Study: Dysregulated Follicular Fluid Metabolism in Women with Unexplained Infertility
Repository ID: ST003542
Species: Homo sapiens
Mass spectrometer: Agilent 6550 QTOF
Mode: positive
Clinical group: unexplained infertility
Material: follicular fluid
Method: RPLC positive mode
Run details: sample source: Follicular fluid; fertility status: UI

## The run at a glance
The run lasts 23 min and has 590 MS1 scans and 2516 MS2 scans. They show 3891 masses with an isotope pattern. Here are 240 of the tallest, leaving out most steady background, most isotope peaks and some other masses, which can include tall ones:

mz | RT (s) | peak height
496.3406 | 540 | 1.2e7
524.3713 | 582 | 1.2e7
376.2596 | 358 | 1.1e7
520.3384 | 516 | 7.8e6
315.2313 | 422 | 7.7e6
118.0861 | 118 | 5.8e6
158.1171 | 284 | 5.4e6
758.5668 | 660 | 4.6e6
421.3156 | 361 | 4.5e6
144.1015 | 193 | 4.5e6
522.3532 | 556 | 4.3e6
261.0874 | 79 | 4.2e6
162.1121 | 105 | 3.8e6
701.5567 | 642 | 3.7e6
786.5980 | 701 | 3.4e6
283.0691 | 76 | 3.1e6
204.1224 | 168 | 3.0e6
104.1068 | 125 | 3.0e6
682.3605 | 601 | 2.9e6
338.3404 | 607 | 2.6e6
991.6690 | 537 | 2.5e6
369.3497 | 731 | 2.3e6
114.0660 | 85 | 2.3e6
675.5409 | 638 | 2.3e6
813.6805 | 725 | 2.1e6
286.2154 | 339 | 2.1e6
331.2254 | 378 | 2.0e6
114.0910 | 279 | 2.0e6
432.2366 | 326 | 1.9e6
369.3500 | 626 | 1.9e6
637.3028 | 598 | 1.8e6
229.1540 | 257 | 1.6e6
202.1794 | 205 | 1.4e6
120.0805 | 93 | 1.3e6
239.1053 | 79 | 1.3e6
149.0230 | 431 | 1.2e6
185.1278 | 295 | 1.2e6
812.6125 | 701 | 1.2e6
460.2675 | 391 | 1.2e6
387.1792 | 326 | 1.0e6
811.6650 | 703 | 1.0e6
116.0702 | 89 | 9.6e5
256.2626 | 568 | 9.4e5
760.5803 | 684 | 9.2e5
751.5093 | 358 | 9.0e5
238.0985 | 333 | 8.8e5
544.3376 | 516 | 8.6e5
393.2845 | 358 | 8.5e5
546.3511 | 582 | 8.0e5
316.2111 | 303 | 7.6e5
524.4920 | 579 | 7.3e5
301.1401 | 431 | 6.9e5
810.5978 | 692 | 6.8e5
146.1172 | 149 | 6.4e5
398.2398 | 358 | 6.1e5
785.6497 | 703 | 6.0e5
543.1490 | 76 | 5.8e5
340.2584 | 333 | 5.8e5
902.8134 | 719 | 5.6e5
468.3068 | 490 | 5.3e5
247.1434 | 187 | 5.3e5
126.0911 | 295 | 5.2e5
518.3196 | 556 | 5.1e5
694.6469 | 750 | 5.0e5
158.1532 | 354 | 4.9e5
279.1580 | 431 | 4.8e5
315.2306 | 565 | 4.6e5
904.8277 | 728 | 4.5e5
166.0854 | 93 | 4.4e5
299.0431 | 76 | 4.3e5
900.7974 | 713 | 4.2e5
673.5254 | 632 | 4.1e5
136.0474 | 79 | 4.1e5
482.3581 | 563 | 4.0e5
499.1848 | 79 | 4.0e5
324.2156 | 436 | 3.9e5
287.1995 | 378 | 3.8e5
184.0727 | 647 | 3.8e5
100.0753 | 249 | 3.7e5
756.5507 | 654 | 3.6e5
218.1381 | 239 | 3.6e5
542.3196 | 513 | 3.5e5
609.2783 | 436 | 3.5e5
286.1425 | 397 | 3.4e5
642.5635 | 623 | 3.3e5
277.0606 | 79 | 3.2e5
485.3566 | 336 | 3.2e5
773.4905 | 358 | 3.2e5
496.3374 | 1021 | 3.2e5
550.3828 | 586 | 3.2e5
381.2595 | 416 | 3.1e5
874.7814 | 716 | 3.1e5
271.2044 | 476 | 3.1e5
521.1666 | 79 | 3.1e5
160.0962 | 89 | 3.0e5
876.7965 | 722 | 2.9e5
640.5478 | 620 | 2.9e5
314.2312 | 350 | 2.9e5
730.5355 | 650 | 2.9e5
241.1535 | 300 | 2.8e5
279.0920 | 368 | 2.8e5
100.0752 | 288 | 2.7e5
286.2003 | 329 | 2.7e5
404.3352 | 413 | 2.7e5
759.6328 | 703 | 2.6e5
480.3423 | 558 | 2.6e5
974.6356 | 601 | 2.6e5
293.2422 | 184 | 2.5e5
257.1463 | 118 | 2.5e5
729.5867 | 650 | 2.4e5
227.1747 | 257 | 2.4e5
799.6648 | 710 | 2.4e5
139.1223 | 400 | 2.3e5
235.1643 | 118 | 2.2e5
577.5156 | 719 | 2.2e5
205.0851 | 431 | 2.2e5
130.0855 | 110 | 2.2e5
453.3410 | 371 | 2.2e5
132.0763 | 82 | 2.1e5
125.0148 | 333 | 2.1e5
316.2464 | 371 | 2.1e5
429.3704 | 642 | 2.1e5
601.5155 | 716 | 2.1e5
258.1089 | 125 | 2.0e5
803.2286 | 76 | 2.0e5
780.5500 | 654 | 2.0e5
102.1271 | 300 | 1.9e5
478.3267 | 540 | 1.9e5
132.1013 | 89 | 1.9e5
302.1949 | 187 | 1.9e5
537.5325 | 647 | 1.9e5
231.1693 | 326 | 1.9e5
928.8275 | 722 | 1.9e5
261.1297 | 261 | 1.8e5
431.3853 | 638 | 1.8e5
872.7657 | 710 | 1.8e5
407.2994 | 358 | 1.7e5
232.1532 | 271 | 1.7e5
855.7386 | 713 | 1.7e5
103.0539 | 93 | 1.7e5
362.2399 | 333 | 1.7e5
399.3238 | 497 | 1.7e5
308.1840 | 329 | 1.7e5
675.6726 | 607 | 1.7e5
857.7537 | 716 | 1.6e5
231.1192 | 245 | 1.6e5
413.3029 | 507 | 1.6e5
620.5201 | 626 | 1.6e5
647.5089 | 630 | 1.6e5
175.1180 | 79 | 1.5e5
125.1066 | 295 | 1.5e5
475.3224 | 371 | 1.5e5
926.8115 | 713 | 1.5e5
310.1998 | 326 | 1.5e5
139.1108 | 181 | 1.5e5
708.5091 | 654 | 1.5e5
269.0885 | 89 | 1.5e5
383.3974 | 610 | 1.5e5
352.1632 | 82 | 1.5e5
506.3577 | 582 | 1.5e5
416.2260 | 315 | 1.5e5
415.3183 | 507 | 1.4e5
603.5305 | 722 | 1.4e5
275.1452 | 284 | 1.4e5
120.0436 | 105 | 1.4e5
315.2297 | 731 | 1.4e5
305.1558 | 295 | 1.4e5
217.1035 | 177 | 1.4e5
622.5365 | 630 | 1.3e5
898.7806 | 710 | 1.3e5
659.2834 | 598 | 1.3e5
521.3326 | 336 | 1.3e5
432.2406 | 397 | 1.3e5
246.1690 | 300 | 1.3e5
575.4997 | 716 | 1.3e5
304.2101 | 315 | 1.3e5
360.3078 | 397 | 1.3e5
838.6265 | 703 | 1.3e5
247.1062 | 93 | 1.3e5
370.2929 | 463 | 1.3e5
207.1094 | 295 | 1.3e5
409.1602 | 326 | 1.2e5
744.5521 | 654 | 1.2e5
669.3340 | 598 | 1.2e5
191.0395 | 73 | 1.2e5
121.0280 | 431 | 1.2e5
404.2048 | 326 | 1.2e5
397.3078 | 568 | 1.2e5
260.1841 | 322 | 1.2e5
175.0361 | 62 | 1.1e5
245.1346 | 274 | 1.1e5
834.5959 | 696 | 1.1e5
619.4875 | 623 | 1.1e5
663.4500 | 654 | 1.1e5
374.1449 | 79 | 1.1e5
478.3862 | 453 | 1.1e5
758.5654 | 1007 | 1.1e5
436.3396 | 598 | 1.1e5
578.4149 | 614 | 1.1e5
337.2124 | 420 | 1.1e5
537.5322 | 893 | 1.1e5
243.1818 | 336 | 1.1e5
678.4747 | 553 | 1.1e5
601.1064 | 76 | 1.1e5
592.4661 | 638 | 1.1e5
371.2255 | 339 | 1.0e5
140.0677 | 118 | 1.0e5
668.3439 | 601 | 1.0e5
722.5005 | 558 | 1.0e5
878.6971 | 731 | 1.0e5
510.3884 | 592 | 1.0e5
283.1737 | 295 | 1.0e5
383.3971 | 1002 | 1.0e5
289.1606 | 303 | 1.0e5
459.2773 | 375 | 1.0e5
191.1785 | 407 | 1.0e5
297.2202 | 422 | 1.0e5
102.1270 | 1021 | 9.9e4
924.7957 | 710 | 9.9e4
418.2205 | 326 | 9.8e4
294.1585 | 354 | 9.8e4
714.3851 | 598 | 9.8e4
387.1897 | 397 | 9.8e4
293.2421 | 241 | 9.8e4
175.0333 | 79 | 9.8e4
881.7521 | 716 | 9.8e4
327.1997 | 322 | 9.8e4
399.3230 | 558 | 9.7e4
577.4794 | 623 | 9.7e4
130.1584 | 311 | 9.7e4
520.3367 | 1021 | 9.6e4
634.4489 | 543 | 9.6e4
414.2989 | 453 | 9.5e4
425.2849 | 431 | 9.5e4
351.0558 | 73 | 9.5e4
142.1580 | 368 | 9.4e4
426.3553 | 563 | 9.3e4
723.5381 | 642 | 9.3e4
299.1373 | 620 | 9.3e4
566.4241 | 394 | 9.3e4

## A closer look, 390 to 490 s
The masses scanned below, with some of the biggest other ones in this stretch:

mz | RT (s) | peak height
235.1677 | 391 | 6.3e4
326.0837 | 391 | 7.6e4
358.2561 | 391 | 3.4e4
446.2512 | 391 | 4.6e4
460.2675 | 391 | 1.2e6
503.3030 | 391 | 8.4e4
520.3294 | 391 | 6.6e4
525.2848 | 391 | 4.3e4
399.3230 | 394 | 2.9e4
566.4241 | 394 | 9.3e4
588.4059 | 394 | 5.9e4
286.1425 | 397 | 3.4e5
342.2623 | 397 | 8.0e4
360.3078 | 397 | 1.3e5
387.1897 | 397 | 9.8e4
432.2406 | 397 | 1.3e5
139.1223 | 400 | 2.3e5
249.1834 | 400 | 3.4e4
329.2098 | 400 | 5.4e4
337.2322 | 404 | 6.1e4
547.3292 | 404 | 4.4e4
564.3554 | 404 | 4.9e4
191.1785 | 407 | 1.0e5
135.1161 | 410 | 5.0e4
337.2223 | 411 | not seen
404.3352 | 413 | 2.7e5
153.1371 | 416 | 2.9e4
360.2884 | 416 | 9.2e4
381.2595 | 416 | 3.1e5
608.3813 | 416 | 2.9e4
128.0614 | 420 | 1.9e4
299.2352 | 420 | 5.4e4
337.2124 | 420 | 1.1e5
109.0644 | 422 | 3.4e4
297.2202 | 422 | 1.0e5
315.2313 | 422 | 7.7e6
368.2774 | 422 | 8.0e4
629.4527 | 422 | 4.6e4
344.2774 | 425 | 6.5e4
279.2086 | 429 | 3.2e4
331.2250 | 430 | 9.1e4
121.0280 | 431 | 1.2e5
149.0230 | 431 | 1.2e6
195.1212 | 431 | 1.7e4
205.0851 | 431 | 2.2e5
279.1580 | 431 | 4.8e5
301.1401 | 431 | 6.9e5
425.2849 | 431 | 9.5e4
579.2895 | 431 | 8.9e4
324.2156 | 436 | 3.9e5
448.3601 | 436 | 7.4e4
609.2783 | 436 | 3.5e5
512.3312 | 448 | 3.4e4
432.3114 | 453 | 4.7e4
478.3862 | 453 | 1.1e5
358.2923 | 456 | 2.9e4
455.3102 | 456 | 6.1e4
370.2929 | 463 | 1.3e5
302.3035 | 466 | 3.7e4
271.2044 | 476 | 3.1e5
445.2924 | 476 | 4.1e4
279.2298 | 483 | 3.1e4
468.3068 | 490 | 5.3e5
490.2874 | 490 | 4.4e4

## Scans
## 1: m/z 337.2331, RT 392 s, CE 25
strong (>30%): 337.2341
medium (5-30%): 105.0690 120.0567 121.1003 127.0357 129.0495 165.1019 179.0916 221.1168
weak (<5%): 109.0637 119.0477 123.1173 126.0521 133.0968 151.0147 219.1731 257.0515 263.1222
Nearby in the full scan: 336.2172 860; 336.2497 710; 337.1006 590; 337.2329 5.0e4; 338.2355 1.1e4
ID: Tentatively Dibutyl sebacate, CCCCOC(=O)CCCCCCCCC(=O)OCCCC (C18H34O4, [M+Na]+). Estimated probability 0.58.
Peak formulas, by exact mass: m/z 105.0690 C8H9+ | m/z 109.0637 C7H9O+ | m/z 119.0477 C8H7O+ | m/z 120.0567 C8H8O+• | m/z 121.1003 C9H13+ | m/z 127.0357 C4H8NaO3+ | m/z 219.1731 C15H23O+ | m/z 337.2341 C18H34NaO4+ precursor
Candidates for C18H34O4 [M+Na]+, with the chance of each: 0.58 Dibutyl sebacate, CCCCOC(=O)CCCCCCCCC(=O)OCCCC | 0.42 not listed

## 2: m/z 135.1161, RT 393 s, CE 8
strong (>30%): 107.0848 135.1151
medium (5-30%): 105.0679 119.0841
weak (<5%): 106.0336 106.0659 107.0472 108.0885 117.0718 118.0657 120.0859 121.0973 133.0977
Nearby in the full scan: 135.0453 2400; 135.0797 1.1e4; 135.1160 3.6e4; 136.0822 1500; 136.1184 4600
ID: Ion C10H15+, likely [M+H-H2O]+ of C10H16O; structure open. This scan alone may not settle the call. Estimated probability 0.76.
Peak formulas, by exact mass: m/z 107.0848 C8H11+ (C2H4 lost) | m/z 119.0841 C9H11+ (CH4 lost) | m/z 135.1151 C10H15+ precursor
Candidates for C10H16O [M+H-H2O]+, with the chance of each: 0.15 Carveol, C=C(C)C1CC=C(C)C(O)C1 | 0.06 1,6,6-trimethyl-2-methylidenecyclohex-3-en-1-ol, C=C1C=CCC(C)(C)C1(C)O | 0.79 not listed

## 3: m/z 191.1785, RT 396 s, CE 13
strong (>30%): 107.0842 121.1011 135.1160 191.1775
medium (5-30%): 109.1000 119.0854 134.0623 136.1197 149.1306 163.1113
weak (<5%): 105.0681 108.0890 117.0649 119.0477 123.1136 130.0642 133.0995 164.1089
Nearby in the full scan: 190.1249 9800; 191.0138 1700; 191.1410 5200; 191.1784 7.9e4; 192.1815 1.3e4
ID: Tentative composition C14H23+. This spectrum alone may not be enough to confirm it. Estimated probability 0.84.
Peak formulas, by exact mass: m/z 107.0842 C8H11+ (C6H12 lost) | m/z 109.1000 C8H13+ (C6H10 lost) | m/z 119.0854 C9H11+ (C5H12 lost) | m/z 121.1011 C9H13+ (C5H10 lost) | m/z 135.1160 C10H15+ (C4H8 lost) | m/z 191.1775 C14H23+ precursor

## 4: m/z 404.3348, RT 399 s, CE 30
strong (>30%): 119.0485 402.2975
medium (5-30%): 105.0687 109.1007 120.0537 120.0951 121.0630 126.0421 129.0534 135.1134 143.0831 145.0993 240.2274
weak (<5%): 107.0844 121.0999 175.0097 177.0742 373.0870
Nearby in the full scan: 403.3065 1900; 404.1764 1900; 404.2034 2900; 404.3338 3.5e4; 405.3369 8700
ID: Tentative composition C22H46NO5+. This scan alone may not settle the call. Estimated probability 0.72.
Peak formulas, by exact mass: m/z 105.0687 C8H9+ | m/z 107.0844 C8H11+ | m/z 109.1007 C8H13+ | m/z 119.0485 C8H7O+ | m/z 121.0999 C9H13+ | m/z 129.0534 C6H9O3+ | m/z 145.0993 C11H13+ | m/z 177.0742 C7H13O5+

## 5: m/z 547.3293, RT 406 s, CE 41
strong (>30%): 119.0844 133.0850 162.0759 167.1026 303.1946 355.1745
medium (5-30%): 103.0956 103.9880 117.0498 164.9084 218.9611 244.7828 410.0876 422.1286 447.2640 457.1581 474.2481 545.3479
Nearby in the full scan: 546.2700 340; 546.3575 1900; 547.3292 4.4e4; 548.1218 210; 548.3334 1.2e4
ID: Tentative composition C24H51O13+. Another ion of the same compound would help confirm this. Some main peaks are unassigned, so the spectrum may be mixed.

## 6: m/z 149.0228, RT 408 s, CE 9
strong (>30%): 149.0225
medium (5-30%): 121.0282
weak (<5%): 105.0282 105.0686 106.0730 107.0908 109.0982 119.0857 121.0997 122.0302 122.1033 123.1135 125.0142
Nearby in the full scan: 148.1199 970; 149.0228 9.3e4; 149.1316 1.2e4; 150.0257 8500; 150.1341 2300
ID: Ion formula C8H5O3+; adduct and structure open. This scan alone may not settle the call. Estimated probability 0.97.
Peak formulas, by exact mass: m/z 121.0282 C7H5O2+ (CO lost) | m/z 149.0225 C8H5O3+ precursor

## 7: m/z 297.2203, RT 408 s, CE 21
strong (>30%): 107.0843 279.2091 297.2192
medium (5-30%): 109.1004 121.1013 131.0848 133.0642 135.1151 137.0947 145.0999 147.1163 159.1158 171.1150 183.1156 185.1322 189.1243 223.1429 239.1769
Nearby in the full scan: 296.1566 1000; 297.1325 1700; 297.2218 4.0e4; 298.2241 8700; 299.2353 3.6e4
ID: Tentative composition C21H29O+. Estimated probability 0.86.
Peak formulas, by exact mass: m/z 107.0843 C8H11+ | m/z 109.1004 C8H13+ | m/z 121.1013 C9H13+ | m/z 131.0848 C10H11+ | m/z 133.0642 C9H9O+ | m/z 135.1151 C10H15+ | m/z 137.0947 C9H13O+ | m/z 145.0999 C11H13+ | m/z 147.1163 C11H15+ | m/z 159.1158 C12H15+ | m/z 171.1150 C13H15+ | m/z 183.1156 C14H15+ | m/z 185.1322 C14H17+ | m/z 279.2091 C21H27+ (H2O lost) | m/z 297.2192 C21H29O+ precursor
Candidates, with the chance of each: 0.10 16-Dehydropregnenolone, CC(=O)C1=CCC2C3CC=C4CC(O)CCC4(C)C3CCC12C as [M+H-H2O]+ | 0.06 CC(=O)C1=CCC2C3CCC4=CCCCC4(C)C3=CCC12C as [M+H]+ | 0.05 CC(=O)C1=CCC2C3=CC=C4CCCCC4(C)C3CCC12C as [M+H]+ | 0.79 not listed

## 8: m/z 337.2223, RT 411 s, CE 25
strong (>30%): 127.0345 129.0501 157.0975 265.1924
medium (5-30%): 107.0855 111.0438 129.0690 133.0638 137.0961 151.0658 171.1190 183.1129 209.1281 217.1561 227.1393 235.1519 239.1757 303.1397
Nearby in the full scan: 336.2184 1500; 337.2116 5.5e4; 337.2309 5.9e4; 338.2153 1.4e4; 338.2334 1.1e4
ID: Low-mass fragments fit 129.0690 C10H9+, 111.0438 C6H7O2+, 107.0855 C8H11+. Formula: undetermined. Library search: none.

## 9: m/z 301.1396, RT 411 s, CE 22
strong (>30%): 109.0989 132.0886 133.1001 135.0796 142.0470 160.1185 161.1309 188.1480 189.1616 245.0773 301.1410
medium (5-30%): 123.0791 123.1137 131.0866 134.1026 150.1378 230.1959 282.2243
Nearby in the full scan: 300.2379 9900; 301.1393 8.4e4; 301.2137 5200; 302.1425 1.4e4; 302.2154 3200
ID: Tentative composition C16H22NaO4+.

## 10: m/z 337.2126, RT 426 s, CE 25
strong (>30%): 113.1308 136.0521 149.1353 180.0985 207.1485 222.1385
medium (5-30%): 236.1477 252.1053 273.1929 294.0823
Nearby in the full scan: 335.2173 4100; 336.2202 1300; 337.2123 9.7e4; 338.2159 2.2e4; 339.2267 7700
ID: Ion formula C21H30NaO2+; adduct and structure open. Another ion of the same compound would help confirm this.

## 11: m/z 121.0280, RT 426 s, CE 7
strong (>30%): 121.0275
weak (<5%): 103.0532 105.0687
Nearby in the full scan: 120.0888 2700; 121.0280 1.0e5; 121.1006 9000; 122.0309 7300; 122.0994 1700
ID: This mass peaks at the same time as that of scan 6, which has this ion among its fragments, so it may be a piece formed before the scan. Going by this scan only: Ion formula C7H5O2+; adduct and structure open. May be an in-source fragment.

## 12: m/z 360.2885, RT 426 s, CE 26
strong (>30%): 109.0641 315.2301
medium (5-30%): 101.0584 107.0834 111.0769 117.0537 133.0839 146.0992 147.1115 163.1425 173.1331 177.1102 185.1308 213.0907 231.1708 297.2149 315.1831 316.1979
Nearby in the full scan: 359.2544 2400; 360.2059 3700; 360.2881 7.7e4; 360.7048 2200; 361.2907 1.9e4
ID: Tentative composition C23H38NO2+. Some main peaks are unassigned, so the spectrum may be mixed.

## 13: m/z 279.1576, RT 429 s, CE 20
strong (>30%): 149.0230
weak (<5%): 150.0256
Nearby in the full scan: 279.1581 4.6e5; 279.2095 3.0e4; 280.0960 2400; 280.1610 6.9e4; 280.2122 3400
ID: This mass peaks at the same time as that of scan 9, and together they fit one molecule, C16H22O4, as [M+Na]+ there and [M+H]+ here. That would make the ion C16H23O4+.
Peak formulas, by exact mass: m/z 149.0230 C8H5O3+
Candidates for C16H22O4 [M+H]+, with the chance of each: 0.30 Dibutyl phthalate, CCCCOC(=O)c1ccccc1C(=O)OCCCC | 0.03 Diisobutyl phthalate, CC(C)COC(=O)c1ccccc1C(=O)OCC(C)C | 0.67 not listed

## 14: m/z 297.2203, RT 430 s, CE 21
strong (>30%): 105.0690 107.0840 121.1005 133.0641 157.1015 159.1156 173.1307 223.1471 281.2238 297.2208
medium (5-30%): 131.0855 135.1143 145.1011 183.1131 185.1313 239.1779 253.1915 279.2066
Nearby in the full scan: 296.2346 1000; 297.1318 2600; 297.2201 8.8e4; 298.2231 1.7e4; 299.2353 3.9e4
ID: Tentative composition C21H29O+. Estimated probability 0.59.
Peak formulas, by exact mass: m/z 105.0690 C8H9+ | m/z 107.0840 C8H11+ | m/z 121.1005 C9H13+ | m/z 131.0855 C10H11+ | m/z 133.0641 C9H9O+ | m/z 145.1011 C11H13+ | m/z 159.1156 C12H15+ | m/z 173.1307 C13H17+ | m/z 185.1313 C14H17+ | m/z 223.1471 C17H19+ (C4H10O lost) | m/z 239.1779 C18H23+ (C3H6O lost) | m/z 297.2208 C21H29O+ precursor

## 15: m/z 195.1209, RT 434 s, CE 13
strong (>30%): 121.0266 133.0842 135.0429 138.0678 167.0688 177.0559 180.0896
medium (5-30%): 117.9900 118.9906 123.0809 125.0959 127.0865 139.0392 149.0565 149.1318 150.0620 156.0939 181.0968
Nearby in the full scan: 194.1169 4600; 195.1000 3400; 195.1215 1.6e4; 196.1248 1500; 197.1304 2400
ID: Neutral losses: C2H7N to 150.0620. Low-mass fragments fit 149.1318 C11H17+, 127.0865 C6H11N2O+. Formula: undetermined. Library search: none.

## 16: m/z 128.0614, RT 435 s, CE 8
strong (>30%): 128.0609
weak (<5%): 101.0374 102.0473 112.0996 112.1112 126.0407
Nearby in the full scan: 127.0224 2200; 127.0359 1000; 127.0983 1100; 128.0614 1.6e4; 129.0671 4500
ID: Low-mass fragments fit 101.0374 C8H5+. Formula: undetermined. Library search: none.

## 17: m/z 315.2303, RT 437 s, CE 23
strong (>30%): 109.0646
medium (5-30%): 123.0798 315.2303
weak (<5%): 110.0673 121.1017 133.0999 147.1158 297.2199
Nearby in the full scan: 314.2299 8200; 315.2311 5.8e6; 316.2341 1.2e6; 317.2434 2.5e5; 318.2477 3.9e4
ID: Appears at about the same time as scan 10, and the two masses fit one molecule, C21H30O2, as [M+Na]+ there and [M+H]+ here. Tentatively progesterone, CC(=O)C1CCC2C3CCC4=CC(=O)CCC4(C)C3CCC12C (C21H30O2, [M+H]+). Estimated probability 0.59. Class: Steroids and steroid derivatives.
Peak formulas, by exact mass: m/z 109.0646 C7H9O+ | m/z 123.0798 C8H11O+ | m/z 315.2303 C21H31O2+ precursor
Candidates for C21H30O2 [M+H]+, with the chance of each: 0.59 progesterone, CC(=O)C1CCC2C3CCC4=CC(=O)CCC4(C)C3CCC12C | 0.08 C=C1CCC(O)CC1=CC=C1CCCC2(C)C(C(C)=O)CCC12 | 0.07 CC(=O)C1CCC2C1CCC1(C)C2CCC2=CC(=O)CCC21C | 0.04 CC(C)C12CCC3C(CCC4=CC(=O)CCC43C)C1CCC2=O | 0.22 not listed

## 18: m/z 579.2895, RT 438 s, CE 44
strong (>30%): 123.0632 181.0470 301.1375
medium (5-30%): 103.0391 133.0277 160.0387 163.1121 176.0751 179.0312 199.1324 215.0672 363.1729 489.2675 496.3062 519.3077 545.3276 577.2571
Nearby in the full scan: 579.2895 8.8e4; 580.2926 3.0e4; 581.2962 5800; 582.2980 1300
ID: Comes out with scan 13, and together they fit one molecule, C16H22O4, as [M+H]+ there and [2M+Na]+ here. So this ion is probably C32H44NaO8+.

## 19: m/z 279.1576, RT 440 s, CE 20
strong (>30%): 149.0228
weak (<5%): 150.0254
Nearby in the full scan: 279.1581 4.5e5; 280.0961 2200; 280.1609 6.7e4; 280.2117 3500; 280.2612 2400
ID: This mass peaks at the same time as that of scan 9, and together they fit one molecule, C16H22O4, as [M+Na]+ there and [M+H]+ here. The ion is then C16H23O4+.
Peak formulas, by exact mass: m/z 149.0228 C8H5O3+
Candidates for C16H22O4 [M+H]+, with the chance of each: 0.31 Dibutyl phthalate, CCCCOC(=O)c1ccccc1C(=O)OCCCC | 0.04 Diisobutyl phthalate, CC(C)COC(=O)c1ccccc1C(=O)OCC(C)C | 0.03 Octyl hydrogen phthalate, CCCCCCCCOC(=O)c1ccccc1C(=O)O | 0.62 not listed

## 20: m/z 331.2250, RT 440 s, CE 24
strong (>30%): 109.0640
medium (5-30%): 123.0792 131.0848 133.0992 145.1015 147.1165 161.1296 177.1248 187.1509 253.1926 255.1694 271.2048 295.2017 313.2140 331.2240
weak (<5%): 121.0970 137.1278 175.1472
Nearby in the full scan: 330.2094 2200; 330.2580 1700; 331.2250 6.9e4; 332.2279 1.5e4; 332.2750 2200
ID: Tentatively hydroxyprogesterone, CC(=O)C1(O)CCC2C3CCC4=CC(=O)CCC4(C)C3CCC21C (C21H30O3, [M+H]+). Estimated probability 0.53. Class: Steroids and steroid derivatives.
Peak formulas, by exact mass: m/z 109.0640 C7H9O+ | m/z 123.0792 C8H11O+ | m/z 131.0848 C10H11+ | m/z 147.1165 C11H15+ | m/z 175.1472 C13H19+ | m/z 253.1926 C19H25+ (C2H6O3 lost) | m/z 271.2048 C19H27O+ (C2H4O2 lost) | m/z 313.2140 C21H29O2+ (H2O lost) | m/z 331.2240 C21H31O3+ precursor
Candidates for C21H30O3 [M+H]+, with the chance of each: 0.53 hydroxyprogesterone, CC(=O)C1(O)CCC2C3CCC4=CC(=O)CCC4(C)C3CCC21C | 0.11 16alpha-hydroxyprogesterone, CC(=O)C1C(O)CC2C3CCC4=CC(=O)CCC4(C)C3CCC21C | 0.05 CC(=O)C1CCC2(O)C3CCC4=CC(=O)CCC4(C)C3CCC12C | 0.05 CC(=O)C1(O)CC(C)C2C3CCC4=CC(=O)CCC4C3CCC21C | 0.03 15beta-Hydroxyprogesterone, CC(=O)C1CC(O)C2C3CCC4=CC(=O)CCC4(C)C3CCC12C | 0.23 not listed

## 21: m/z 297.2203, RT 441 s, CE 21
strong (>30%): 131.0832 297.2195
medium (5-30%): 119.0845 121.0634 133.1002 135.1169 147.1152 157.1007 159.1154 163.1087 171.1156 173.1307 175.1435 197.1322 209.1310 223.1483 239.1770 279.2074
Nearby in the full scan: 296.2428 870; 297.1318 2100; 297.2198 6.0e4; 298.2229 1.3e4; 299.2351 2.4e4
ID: Tentative composition C21H29O+.

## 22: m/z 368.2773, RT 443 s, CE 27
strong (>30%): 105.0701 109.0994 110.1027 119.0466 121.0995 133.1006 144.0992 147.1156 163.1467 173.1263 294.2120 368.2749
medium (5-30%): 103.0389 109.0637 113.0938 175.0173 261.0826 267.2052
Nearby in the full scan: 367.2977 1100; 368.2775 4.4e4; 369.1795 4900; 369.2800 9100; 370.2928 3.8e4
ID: Ion formula C21H38NO4+; adduct and structure open. Some main peaks are unassigned, so the spectrum may be mixed.

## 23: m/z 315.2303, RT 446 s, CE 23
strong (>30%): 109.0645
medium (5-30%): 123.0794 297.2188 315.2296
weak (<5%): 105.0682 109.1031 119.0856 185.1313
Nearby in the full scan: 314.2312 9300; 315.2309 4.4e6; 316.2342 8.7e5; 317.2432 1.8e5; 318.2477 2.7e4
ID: This mass peaks at the same time as that of scan 10, and the two masses fit one molecule, C21H30O2, as [M+Na]+ there and [M+H]+ here. Tentatively progesterone, CC(=O)C1CCC2C3CCC4=CC(=O)CCC4(C)C3CCC12C (C21H30O2, [M+H]+). Estimated probability 0.59. Class: Steroids and steroid derivatives.
Peak formulas, by exact mass: m/z 109.0645 C7H9O+ | m/z 123.0794 C8H11O+ | m/z 297.2188 C21H29O+ (H2O lost) | m/z 315.2296 C21H31O2+ precursor
Candidates for C21H30O2 [M+H]+, with the chance of each: 0.59 progesterone, CC(=O)C1CCC2C3CCC4=CC(=O)CCC4(C)C3CCC12C | 0.08 C=C1CCC(O)CC1=CC=C1CCCC2(C)C(C(C)=O)CCC12 | 0.07 CC(=O)C1CCC2C1CCC1(C)C2CCC2=CC(=O)CCC21C | 0.04 CC(C)C12CCC3C(CCC4=CC(=O)CCC43C)C1CCC2=O | 0.22 not listed

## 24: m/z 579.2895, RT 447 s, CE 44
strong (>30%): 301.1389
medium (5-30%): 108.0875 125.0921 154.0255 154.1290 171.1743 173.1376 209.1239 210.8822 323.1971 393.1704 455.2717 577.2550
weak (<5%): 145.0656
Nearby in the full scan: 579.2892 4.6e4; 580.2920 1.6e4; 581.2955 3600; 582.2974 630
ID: This mass peaks at the same time as that of scan 13, and the two masses fit one molecule, C16H22O4, as [M+H]+ there and [2M+Na]+ here. So this ion is probably C32H44NaO8+.

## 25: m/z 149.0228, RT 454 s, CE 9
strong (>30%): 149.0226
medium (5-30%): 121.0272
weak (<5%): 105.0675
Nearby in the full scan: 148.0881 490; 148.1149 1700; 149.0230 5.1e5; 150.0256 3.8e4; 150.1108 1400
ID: Ion formula C8H5O3+; adduct and structure open. This scan alone may not settle the call. Estimated probability 0.96.
Peak formulas, by exact mass: m/z 121.0272 C7H5O2+ (CO lost) | m/z 149.0226 C8H5O3+ precursor

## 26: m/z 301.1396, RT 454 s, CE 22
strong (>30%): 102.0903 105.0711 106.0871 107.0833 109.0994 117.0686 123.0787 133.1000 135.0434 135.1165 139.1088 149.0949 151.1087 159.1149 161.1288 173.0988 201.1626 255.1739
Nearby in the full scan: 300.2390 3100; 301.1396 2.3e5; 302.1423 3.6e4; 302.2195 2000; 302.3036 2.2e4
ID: This mass peaks at the same time as that of scan 13, and together they fit one molecule, C16H22O4, as [M+H]+ there and [M+Na]+ here. Without that clue: Low-mass fragments fit 149.0949 C10H13O+, 135.1165 C10H15+, 133.1000 C10H13+, 117.0686 C9H9+. Formula: undetermined. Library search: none.

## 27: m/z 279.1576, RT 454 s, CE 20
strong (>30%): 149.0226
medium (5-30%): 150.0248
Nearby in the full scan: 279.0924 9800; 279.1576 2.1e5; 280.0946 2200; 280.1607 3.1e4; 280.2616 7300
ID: This mass peaks at the same time as that of scan 9, and together they fit one molecule, C16H22O4, as [M+Na]+ there and [M+H]+ here. So this ion is probably C16H23O4+.
Peak formulas, by exact mass: m/z 149.0226 C8H5O3+

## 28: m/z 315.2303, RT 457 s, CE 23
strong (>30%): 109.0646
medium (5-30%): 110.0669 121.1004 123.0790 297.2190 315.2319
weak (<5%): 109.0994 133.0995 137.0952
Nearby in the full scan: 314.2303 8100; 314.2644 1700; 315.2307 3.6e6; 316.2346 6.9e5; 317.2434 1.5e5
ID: This mass peaks at the same time as that of scan 10, and the two masses fit one molecule, C21H30O2, as [M+Na]+ there and [M+H]+ here. Tentatively progesterone, CC(=O)C1CCC2C3CCC4=CC(=O)CCC4(C)C3CCC12C (C21H30O2, [M+H]+). Estimated probability 0.59. Class: Steroids and steroid derivatives.
Peak formulas, by exact mass: m/z 109.0646 C7H9O+ | m/z 121.1004 C9H13+ | m/z 123.0790 C8H11O+ | m/z 297.2190 C21H29O+ (H2O lost) | m/z 315.2319 C21H31O2+ precursor
Candidates for C21H30O2 [M+H]+, with the chance of each: 0.59 progesterone, CC(=O)C1CCC2C3CCC4=CC(=O)CCC4(C)C3CCC12C | 0.08 C=C1CCC(O)CC1=CC=C1CCCC2(C)C(C(C)=O)CCC12 | 0.07 CC(=O)C1CCC2C1CCC1(C)C2CCC2=CC(=O)CCC21C | 0.04 CC(C)C12CCC3C(CCC4=CC(=O)CCC43C)C1CCC2=O | 0.22 not listed

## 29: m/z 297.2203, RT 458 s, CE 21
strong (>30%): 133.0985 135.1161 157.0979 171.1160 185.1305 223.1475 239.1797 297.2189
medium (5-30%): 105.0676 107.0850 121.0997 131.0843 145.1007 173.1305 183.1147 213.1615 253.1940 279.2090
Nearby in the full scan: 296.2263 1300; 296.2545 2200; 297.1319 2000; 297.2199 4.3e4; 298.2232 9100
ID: Tentative composition C21H29O+. Estimated probability 0.57.
Peak formulas, by exact mass: m/z 107.0850 C8H11+ | m/z 121.0997 C9H13+ | m/z 131.0843 C10H11+ | m/z 135.1161 C10H15+ | m/z 145.1007 C11H13+ | m/z 171.1160 C13H15+ | m/z 173.1305 C13H17+ | m/z 183.1147 C14H15+ | m/z 185.1305 C14H17+ | m/z 213.1615 C16H21+ (C5H8O lost) | m/z 223.1475 C17H19+ (C4H10O lost) | m/z 253.1940 C19H25+ (C2H4O lost) | m/z 279.2090 C21H27+ (H2O lost) | m/z 297.2189 C21H29O+ precursor

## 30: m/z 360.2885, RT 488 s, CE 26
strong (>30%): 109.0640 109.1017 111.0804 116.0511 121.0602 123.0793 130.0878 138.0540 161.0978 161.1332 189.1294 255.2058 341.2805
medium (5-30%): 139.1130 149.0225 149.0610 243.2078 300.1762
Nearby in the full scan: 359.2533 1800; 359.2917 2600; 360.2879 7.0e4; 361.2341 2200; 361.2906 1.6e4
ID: Tentative composition C23H38NO2+. This scan alone may not settle the call. Some main peaks are unassigned, so the spectrum may be mixed.

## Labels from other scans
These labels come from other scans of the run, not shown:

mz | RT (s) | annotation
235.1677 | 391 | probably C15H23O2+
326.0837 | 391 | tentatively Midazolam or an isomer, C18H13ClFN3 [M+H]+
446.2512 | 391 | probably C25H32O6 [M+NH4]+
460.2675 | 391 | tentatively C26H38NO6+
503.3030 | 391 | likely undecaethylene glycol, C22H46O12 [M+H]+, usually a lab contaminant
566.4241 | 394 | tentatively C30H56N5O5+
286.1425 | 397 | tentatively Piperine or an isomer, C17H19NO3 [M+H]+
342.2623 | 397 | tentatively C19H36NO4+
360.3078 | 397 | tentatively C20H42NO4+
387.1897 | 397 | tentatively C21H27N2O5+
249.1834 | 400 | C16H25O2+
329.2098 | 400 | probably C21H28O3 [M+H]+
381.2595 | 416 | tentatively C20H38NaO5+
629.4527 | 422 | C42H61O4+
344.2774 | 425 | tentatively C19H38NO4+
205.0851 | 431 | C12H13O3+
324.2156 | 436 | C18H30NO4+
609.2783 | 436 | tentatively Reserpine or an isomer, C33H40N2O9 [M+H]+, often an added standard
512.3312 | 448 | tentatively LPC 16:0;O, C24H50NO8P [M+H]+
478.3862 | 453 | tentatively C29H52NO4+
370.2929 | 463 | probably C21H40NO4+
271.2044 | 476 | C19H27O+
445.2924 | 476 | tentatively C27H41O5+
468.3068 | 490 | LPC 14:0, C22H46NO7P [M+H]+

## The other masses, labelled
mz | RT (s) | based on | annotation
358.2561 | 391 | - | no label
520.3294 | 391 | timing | probably [M+NH4]+ of the molecule that gives 503.3030 (likely undecaethylene glycol), usually a lab contaminant
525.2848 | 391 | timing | probably [M+Na]+ of the molecule that gives 503.3030 (likely undecaethylene glycol), usually a lab contaminant
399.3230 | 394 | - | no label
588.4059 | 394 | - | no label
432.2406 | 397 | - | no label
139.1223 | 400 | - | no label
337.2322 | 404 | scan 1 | tentatively Dibutyl sebacate, C18H34O4 [M+Na]+, usually a lab contaminant
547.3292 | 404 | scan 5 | tentatively C24H51O13+ (the spectrum may be mixed), in a PEG-type series, so probably a contaminant
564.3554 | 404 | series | likely a PEG-type polymer or detergent, in a series 44.026 Da apart in neutral mass
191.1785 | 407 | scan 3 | tentatively C14H23+
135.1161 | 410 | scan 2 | probably C10H16O [M+H-H2O]+
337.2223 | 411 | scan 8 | no label
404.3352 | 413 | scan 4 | tentatively C22H46NO5+
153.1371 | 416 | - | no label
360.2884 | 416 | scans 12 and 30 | tentatively C23H38NO2+ (the spectrum may be mixed)
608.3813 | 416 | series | likely a PEG-type polymer or detergent, in a series 44.026 Da apart in neutral mass
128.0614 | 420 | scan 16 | no label
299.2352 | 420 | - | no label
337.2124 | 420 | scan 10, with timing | probably [M+Na]+ of the molecule that gives 315.2313 (tentatively progesterone)
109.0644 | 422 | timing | probably an in-source fragment of the molecule that gives 315.2313 (tentatively progesterone)
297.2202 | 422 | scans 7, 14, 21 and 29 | tentatively C21H29O+
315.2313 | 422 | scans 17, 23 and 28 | tentatively progesterone, C21H30O2 [M+H]+
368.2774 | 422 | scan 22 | probably C21H38NO4+ (the spectrum may be mixed)
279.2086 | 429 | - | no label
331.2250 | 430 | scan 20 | tentatively hydroxyprogesterone, C21H30O3 [M+H]+
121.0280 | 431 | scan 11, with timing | C7H5O2+, probably an in-source fragment of the molecule that gives 149.0230 (C8H5O3+)
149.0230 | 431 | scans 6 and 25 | probably C8H5O3+
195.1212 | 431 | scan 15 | no label
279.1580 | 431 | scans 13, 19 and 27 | probably C16H22O4 [M+H]+
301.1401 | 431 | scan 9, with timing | probably [M+Na]+ of the molecule that gives 279.1580 (C16H22O4)
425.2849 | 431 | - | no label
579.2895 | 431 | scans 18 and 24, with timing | probably [2M+Na]+ of the molecule that gives 279.1580 (C16H22O4)
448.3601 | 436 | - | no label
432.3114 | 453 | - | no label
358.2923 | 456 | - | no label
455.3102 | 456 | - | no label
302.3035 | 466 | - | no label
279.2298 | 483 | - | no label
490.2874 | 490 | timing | probably [M+Na]+ of the molecule that gives 468.3068 (LPC 14:0)

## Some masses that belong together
- At 391 s, 3 masses probably come from one molecule, likely undecaethylene glycol (C22H46O12), usually a lab contaminant: 503.3030 [M+H]+, 525.2848 [M+Na]+ and 520.3294 [M+NH4]+.
- At 422 s, 3 masses probably come from one molecule, tentatively progesterone (C21H30O2): 315.2313 [M+H]+, 337.2124 [M+Na]+ and 109.0644 fragment.
- At 431 s, 3 masses probably come from one molecule, C16H22O4: 279.1580 [M+H]+, 301.1401 [M+Na]+ and 579.2895 [2M+Na]+.
- At 490 s, 2 masses probably come from one molecule, LPC 14:0 (C22H46NO7P): 468.3068 [M+H]+ and 490.2874 [M+Na]+.